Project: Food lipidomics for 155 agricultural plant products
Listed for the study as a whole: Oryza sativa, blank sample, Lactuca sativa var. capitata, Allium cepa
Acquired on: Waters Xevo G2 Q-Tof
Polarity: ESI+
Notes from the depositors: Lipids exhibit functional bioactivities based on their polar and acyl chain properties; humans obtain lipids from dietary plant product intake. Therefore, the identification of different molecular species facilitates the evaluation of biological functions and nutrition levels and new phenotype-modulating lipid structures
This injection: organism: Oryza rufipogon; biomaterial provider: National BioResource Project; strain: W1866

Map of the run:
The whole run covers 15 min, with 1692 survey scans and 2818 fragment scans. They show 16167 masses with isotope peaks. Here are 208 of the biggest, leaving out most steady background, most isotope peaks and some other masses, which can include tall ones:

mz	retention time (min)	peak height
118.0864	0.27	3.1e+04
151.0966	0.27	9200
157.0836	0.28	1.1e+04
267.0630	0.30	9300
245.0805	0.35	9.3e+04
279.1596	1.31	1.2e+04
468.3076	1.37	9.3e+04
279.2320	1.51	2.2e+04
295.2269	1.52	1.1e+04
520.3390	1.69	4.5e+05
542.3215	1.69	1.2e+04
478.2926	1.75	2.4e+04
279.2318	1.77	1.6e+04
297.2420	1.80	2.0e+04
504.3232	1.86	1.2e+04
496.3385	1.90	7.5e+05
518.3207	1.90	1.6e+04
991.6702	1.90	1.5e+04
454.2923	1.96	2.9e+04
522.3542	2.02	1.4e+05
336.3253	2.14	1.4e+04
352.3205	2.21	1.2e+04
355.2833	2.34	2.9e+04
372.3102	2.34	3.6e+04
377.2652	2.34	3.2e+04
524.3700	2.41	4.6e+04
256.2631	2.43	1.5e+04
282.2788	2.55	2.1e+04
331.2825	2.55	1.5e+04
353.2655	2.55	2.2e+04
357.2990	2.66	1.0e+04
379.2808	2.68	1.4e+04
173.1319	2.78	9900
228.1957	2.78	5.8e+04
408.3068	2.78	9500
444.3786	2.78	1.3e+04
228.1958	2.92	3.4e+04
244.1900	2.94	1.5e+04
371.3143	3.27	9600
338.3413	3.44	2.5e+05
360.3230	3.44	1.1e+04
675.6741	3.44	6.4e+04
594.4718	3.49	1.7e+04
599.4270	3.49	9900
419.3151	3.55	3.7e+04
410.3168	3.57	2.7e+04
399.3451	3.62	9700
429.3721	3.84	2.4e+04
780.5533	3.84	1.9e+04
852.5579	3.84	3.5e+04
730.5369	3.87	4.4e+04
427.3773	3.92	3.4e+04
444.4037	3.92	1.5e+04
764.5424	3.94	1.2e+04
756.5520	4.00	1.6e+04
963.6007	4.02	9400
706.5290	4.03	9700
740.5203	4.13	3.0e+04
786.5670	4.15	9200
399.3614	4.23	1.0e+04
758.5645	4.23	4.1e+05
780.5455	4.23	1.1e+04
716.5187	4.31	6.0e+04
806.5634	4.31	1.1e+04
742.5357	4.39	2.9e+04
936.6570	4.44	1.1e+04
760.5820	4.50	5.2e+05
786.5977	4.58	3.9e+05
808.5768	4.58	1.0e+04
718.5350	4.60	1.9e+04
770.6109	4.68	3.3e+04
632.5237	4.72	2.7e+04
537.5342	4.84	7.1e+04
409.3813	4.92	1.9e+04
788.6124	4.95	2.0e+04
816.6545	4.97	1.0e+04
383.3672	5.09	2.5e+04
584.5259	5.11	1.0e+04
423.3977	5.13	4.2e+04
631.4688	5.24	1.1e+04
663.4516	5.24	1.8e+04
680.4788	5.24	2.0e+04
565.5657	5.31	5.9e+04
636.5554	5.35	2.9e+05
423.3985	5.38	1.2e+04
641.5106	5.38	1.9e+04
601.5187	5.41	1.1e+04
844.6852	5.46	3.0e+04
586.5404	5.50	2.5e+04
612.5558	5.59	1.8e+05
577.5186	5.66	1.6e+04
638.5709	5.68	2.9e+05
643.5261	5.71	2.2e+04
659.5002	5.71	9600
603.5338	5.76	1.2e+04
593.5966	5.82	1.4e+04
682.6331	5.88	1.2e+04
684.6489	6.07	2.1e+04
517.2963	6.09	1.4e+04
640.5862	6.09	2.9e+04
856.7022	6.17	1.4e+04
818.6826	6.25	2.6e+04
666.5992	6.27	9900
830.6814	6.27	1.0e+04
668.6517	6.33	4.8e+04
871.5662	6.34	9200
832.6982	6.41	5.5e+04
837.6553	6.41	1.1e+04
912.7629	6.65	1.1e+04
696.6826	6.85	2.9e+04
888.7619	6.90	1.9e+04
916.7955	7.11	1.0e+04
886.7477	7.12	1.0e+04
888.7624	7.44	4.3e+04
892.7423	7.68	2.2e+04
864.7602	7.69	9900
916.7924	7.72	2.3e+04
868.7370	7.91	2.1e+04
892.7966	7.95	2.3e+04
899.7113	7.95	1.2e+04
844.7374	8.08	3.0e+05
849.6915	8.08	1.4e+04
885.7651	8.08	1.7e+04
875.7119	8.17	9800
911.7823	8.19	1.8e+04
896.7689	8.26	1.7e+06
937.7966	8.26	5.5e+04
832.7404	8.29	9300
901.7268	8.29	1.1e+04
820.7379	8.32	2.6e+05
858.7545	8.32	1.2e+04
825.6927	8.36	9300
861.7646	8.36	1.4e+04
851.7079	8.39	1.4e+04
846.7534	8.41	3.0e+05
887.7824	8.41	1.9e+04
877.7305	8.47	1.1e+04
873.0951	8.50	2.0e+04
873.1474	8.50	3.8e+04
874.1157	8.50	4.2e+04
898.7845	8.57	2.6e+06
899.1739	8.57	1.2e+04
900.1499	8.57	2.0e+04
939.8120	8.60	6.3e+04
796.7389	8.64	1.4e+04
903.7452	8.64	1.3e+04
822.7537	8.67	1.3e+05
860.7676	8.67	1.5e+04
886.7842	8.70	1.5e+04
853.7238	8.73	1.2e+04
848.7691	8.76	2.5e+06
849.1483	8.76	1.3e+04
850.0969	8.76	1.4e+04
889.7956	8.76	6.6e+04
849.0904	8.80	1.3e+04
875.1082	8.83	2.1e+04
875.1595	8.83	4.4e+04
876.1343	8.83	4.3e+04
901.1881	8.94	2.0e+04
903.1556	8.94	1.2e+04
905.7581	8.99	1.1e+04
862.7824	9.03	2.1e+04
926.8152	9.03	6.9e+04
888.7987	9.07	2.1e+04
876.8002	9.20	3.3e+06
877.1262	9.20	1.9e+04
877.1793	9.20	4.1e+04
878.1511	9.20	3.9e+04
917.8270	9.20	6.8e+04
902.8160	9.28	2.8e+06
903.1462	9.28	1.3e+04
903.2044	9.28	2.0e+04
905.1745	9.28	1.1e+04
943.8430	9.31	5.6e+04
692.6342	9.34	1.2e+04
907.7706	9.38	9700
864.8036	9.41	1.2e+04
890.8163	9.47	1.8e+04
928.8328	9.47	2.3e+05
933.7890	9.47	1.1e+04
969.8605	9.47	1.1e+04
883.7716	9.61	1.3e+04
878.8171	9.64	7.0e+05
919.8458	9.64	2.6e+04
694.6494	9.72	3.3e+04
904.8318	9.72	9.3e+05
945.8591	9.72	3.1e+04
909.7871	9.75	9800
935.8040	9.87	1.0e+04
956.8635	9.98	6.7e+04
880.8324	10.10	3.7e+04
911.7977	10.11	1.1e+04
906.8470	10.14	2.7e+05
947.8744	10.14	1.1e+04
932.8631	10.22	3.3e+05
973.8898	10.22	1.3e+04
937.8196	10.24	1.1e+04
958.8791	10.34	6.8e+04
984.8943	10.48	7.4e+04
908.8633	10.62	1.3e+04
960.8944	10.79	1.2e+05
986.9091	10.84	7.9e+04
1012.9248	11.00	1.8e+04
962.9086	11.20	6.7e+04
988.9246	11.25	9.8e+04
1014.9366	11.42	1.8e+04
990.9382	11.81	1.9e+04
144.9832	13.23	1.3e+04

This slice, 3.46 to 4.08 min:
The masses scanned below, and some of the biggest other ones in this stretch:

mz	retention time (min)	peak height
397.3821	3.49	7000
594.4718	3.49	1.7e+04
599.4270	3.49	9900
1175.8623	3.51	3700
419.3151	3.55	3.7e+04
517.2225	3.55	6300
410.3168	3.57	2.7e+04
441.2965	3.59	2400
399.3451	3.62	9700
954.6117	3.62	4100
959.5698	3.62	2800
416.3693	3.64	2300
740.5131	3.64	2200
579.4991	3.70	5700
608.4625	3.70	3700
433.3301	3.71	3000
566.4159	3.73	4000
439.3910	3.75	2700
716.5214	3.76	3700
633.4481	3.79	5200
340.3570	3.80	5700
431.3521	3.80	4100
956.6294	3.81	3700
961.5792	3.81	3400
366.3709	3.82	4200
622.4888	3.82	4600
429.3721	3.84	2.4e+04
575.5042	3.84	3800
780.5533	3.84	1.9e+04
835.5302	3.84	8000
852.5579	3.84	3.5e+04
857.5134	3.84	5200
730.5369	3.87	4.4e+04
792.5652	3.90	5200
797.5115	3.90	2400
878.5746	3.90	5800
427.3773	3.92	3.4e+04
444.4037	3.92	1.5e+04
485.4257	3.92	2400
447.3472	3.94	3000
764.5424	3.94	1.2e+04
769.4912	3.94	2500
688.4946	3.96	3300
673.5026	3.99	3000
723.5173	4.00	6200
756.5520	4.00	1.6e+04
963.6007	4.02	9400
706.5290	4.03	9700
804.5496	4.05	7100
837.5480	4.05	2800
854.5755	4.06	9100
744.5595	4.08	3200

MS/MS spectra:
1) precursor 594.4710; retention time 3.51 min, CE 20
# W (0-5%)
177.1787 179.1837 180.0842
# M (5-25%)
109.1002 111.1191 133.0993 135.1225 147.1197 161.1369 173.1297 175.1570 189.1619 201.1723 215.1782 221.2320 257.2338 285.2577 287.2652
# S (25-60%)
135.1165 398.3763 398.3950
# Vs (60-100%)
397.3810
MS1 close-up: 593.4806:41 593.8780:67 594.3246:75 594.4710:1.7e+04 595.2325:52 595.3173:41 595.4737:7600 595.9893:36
Ion formula C35H64NO6+; adduct and structure open. Estimated probability 0.99.
Peak assignments: m/z 398.3763 C28H48N+ (loss of C7H16O6) | m/z 397.3810 C29H49+ (loss of C6H15NO6) | m/z 285.2577 C21H33+ | m/z 135.1165 C10H15+

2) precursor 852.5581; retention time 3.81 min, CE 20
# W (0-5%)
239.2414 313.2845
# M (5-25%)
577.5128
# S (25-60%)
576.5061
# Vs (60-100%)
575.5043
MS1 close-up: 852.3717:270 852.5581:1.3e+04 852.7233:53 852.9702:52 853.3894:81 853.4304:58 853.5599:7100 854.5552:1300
phosphatidylinositol; PI 34:2; C43H79O13P; [M+NH4]+.
Peak assignments: m/z 575.5043 C37H67O4+

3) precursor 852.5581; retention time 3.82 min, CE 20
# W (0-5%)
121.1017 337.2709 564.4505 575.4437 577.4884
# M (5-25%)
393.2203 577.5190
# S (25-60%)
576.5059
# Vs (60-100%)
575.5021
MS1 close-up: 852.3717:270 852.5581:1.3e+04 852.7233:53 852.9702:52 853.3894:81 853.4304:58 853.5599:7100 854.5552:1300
Fragments are those of a phosphatidylinositol. Mass fits PI 34:2, C43H79O13P, as [M+NH4]+.
Peak assignments: m/z 577.5190 C37H69O4+ | m/z 575.5021 C37H67O4+

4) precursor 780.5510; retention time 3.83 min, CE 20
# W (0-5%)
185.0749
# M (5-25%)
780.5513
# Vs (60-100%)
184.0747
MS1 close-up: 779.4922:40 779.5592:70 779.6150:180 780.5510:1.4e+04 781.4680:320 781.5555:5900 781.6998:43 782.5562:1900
Likely formula C44H78NO8P ([M+H]+, ion C44H79NO8P+). Estimated probability 0.91. Class: Glycerophospholipids.
Peak assignments: m/z 780.5513 precursor | m/z 184.0747 C12H10NO+

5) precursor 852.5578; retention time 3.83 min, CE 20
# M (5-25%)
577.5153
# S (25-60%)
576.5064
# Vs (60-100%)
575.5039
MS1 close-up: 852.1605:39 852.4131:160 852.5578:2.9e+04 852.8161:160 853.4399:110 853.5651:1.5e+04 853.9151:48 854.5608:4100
phosphatidylinositol; PI 34:2; C43H79O13P; [M+NH4]+.
Peak assignments: m/z 575.5039 C37H67O4+

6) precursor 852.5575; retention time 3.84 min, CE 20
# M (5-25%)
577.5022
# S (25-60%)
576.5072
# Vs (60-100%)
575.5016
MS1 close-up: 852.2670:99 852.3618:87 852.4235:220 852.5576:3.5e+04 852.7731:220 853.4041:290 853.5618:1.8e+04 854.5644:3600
Fragments are those of a phosphatidylinositol. Mass fits PI 34:2, C43H79O13P, as [M+NH4]+.
Peak assignments: m/z 577.5022 C33H69O7+ | m/z 575.5016 C37H67O4+

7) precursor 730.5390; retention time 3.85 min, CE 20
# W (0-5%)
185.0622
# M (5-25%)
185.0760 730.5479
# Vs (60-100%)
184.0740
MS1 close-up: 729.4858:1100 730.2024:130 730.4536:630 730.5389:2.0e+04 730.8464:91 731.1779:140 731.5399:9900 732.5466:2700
Lipid: PC 32:2 (C40H76NO8P, [M+H]+).
Peak assignments: m/z 184.0740 C5H15NO4P+

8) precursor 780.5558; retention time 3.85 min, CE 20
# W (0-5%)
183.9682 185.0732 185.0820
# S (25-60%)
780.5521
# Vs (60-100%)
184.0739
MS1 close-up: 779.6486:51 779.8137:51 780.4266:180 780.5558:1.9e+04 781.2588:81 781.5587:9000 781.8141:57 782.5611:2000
Lipid: PC 36:5 (C44H78NO8P, [M+H]+).
Peak assignments: m/z 780.5521 precursor | m/z 184.0739 C5H15NO4P+

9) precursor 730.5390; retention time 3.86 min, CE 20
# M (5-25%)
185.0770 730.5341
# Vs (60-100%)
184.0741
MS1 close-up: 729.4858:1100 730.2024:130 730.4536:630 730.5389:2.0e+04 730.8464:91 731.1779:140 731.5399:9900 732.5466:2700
phosphatidylcholine; PC 32:2; C40H76NO8P; [M+H]+.
Peak assignments: m/z 730.5341 precursor | m/z 184.0741 C5H15NO4P+

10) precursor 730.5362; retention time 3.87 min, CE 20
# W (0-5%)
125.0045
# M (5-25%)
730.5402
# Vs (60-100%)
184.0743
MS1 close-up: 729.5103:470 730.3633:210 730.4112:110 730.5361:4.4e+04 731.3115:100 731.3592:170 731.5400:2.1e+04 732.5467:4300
Likely formula C40H76NO8P ([M+H]+, ion C40H77NO8P+). Estimated probability 0.94. Class: Glycerophospholipids.
Peak assignments: m/z 730.5402 precursor | m/z 184.0743 C5H15NO4P+

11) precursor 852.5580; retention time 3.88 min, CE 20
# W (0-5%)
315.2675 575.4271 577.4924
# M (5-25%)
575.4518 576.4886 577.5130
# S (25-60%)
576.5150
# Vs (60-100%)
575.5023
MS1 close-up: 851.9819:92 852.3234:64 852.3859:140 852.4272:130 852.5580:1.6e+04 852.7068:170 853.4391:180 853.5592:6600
Ion formula C43H83NO13P+; adduct and structure open. This ion alone may not settle the call. Estimated probability 0.94.
Peak assignments: m/z 576.5150 C40H66NO+ | m/z 575.5023 C37H67O4+ | m/z 575.4518 C32H63O8+

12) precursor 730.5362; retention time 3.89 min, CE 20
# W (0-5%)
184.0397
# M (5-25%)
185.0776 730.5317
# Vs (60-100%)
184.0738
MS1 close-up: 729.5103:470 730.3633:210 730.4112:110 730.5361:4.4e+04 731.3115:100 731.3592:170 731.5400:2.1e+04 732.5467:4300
phosphatidylcholine; PC 32:2; C40H76NO8P; [M+H]+.
Peak assignments: m/z 730.5317 precursor | m/z 184.0738 C5H15NO4P+

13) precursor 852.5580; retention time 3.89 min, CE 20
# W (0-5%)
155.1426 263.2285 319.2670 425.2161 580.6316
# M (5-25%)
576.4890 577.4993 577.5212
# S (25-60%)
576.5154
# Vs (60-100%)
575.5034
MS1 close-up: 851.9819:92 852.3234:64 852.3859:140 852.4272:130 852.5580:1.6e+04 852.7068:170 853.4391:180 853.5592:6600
Ion formula C43H83NO13P+; adduct and structure open. This ion alone may not settle the call. Estimated probability 0.94.
Peak assignments: m/z 577.4993 C40H65O2+ | m/z 576.5154 C40H66NO+ | m/z 575.5034 C37H67O4+

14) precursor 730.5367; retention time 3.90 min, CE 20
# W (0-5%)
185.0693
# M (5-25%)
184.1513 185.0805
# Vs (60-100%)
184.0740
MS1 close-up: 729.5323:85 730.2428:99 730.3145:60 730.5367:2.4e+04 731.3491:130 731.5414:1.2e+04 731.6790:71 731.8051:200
PC 32:2, C40H76NO8P, [M+H]+; phosphatidylcholine by its class-specific fragments.
Peak assignments: m/z 185.0805 C9H13O4+ | m/z 184.0740 C5H15NO4P+

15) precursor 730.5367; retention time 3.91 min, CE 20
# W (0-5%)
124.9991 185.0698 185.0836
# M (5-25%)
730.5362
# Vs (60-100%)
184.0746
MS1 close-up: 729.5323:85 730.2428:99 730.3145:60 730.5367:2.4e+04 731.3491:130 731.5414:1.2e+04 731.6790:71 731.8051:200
Lipid: PC 32:2 (C40H76NO8P, [M+H]+).

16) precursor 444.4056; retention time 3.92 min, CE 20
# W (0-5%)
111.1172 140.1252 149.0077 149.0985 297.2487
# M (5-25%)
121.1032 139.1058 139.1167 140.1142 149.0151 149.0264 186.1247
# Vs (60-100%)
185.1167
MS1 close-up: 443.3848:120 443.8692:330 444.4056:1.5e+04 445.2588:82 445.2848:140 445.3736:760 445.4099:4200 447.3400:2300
Likely formula C26H50O4 ([M+NH4]+, ion C26H54NO4+). Estimated probability 0.95. Class: Fatty Acyls.
Possible structures for C26H50O4 [M+NH4]+ (probability): bis (2ethylhexyl) sebacate, CCCCC(CC)COC(=O)CCCCCCCCC(=O)OCC(CC)CCCC: 0.11 | none of these: 0.89
Peak assignments: m/z 185.1167 C10H17O3+

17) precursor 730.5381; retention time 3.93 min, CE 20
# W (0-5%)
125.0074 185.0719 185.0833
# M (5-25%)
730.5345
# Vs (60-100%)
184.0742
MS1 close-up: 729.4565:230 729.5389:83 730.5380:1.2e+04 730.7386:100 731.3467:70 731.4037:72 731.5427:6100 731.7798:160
Fragments are those of a phosphatidylcholine. Mass fits PC 32:2, C40H76NO8P, as [M+H]+.
Peak assignments: m/z 730.5345 precursor | m/z 184.0742 C5H15NO4P+

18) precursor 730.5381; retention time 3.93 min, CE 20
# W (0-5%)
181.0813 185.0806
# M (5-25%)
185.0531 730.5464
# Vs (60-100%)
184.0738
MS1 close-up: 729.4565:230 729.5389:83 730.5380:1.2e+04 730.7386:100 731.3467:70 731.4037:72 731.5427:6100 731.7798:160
[M+H]+ of PC 32:2, C40H76NO8P (rule-based lipid annotation).
Peak assignments: m/z 730.5464 precursor | m/z 184.0738 C5H15NO4P+

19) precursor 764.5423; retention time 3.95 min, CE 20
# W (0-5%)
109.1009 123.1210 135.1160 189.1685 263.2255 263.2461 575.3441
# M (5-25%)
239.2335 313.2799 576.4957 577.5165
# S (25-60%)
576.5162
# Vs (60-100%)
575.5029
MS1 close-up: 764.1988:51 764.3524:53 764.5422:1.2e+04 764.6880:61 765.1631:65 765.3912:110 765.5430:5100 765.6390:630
Level 3: PG 34:2 | C40H75O10P | [M+NH4]+. Sum composition; the individual chains are not resolved.
Peak assignments: m/z 577.5165 C37H69O4+ (loss of C3H10NO6P) | m/z 575.5029 C37H67O4+ | m/z 109.1009 C8H13+

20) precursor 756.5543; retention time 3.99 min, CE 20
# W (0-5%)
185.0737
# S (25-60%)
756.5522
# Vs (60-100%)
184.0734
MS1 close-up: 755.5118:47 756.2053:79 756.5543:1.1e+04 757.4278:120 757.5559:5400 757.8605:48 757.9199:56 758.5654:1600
Lipid: PC 34:3 (C42H78NO8P, [M+H]+).
Peak assignments: m/z 756.5522 precursor | m/z 184.0734 C5H15NO4P+

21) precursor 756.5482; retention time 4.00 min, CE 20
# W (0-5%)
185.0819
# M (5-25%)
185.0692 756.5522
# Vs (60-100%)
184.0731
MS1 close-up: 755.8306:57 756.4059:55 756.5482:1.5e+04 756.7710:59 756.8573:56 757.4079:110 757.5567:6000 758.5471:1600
Likely formula C42H78NO8P ([M+H]+, ion C42H79NO8P+). Estimated probability 0.98. Class: Glycerophospholipids.
Peak assignments: m/z 756.5522 precursor | m/z 184.0731 C5H15NO4P+

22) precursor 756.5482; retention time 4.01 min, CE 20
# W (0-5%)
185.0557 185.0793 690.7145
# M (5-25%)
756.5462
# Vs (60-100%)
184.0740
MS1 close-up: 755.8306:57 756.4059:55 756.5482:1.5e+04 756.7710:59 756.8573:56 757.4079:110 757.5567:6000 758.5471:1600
Likely formula C42H78NO8P ([M+H]+, ion C42H79NO8P+). Estimated probability 0.98. Class: Glycerophospholipids.
Peak assignments: m/z 756.5462 precursor | m/z 184.0740 C5H15NO4P+

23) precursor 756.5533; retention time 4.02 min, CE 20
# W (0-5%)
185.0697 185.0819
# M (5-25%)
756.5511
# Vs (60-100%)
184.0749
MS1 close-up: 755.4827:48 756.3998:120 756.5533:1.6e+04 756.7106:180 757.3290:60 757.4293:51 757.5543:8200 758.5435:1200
Likely formula C42H78NO8P ([M+H]+, ion C42H79NO8P+). Estimated probability 0.93.
Peak assignments: m/z 756.5511 precursor | m/z 184.0749 C12H10NO+

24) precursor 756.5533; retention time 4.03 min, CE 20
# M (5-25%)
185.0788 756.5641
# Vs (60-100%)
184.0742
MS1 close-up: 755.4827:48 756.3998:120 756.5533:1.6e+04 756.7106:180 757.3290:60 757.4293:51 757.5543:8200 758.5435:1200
Likely formula C42H78NO8P ([M+H]+, ion C42H79NO8P+). Estimated probability 0.98.
Peak assignments: m/z 184.0742 C5H15NO4P+

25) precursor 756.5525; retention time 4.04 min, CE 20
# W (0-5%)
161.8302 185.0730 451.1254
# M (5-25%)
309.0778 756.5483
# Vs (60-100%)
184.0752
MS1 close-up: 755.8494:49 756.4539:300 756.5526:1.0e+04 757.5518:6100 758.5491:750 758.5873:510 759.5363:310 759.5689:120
Likely formula C42H78NO8P ([M+H]+, ion C42H79NO8P+). Estimated probability 0.95. Class: Glycerophospholipids.
Peak assignments: m/z 756.5483 precursor | m/z 184.0752 C12H10NO+

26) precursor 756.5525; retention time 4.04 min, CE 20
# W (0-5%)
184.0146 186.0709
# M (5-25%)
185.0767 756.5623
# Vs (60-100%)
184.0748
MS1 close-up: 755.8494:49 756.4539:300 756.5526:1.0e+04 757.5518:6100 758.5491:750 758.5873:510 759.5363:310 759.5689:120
PC 34:3, C42H78NO8P, [M+H]+; phosphatidylcholine by its class-specific fragments.
Peak assignments: m/z 756.5623 precursor | m/z 184.0748 C12H10NO+

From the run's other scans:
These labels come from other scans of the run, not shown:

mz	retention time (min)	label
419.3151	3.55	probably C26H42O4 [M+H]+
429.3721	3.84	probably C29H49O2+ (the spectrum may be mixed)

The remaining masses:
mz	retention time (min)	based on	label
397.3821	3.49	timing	probably an in-source fragment of the molecule that gives 594.4718 (C35H60O6)
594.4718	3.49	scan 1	C35H64NO6+, which with 599.4270, 1175.8623 and 397.3821 fits [M+NH4]+ of C35H60O6
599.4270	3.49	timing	probably [M+Na]+ of the molecule that gives 594.4718 (C35H60O6)
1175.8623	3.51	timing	probably [2M+Na]+ of the molecule that gives 594.4718 (C35H60O6)
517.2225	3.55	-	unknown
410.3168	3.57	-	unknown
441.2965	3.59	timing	probably [M+Na]+ of the molecule that gives 419.3151 (C26H42O4)
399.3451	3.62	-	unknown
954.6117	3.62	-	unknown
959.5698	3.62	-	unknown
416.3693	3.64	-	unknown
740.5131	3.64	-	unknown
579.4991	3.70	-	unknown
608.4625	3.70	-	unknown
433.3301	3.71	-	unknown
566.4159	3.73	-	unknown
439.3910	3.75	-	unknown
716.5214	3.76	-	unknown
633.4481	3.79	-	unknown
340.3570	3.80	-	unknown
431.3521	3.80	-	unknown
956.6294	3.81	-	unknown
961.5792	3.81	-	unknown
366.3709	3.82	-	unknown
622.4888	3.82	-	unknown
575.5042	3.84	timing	probably an in-source fragment of the molecule that gives 852.5579 (PI 34:2)
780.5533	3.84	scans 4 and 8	PC 36:5, C44H78NO8P [M+H]+
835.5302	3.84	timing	probably [M+H]+ of the molecule that gives 852.5579 (PI 34:2)
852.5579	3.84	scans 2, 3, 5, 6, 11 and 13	PI 34:2, C43H79O13P [M+NH4]+
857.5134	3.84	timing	probably [M+Na]+ of the molecule that gives 852.5579 (PI 34:2)
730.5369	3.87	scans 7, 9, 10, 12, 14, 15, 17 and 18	PC 32:2, C40H76NO8P [M+H]+
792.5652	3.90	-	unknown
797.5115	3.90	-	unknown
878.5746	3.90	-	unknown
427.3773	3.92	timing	probably [M+H]+ of the molecule that gives 444.4037 (C26H50O4)
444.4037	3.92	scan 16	probably C26H50O4 [M+NH4]+
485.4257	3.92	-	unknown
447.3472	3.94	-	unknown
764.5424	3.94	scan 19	PG 34:2 or its isomer BMP, C40H75O10P [M+NH4]+
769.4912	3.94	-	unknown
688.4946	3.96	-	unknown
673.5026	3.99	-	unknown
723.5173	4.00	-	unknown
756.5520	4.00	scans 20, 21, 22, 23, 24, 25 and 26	PC 34:3, C42H78NO8P [M+H]+
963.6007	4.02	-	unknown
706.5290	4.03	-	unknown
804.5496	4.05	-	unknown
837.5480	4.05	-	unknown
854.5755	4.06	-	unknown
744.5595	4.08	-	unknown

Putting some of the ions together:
- At 3.49 min, 4 masses probably come from one molecule, C35H60O6: 594.4718 [M+NH4]+, 599.4270 [M+Na]+, 1175.8623 [2M+Na]+ and 397.3821 fragment.
- At 3.55 min, 2 masses probably come from one molecule, C26H42O4: 419.3151 [M+H]+ and 441.2965 [M+Na]+.
- At 3.84 min, 4 masses probably come from one molecule, PI 34:2 (C43H79O13P): 852.5579 [M+NH4]+, 835.5302 [M+H]+, 857.5134 [M+Na]+ and 575.5042 fragment.
- At 3.92 min, 2 masses probably come from one molecule, C26H50O4: 444.4037 [M+NH4]+ and 427.3773 [M+H]+.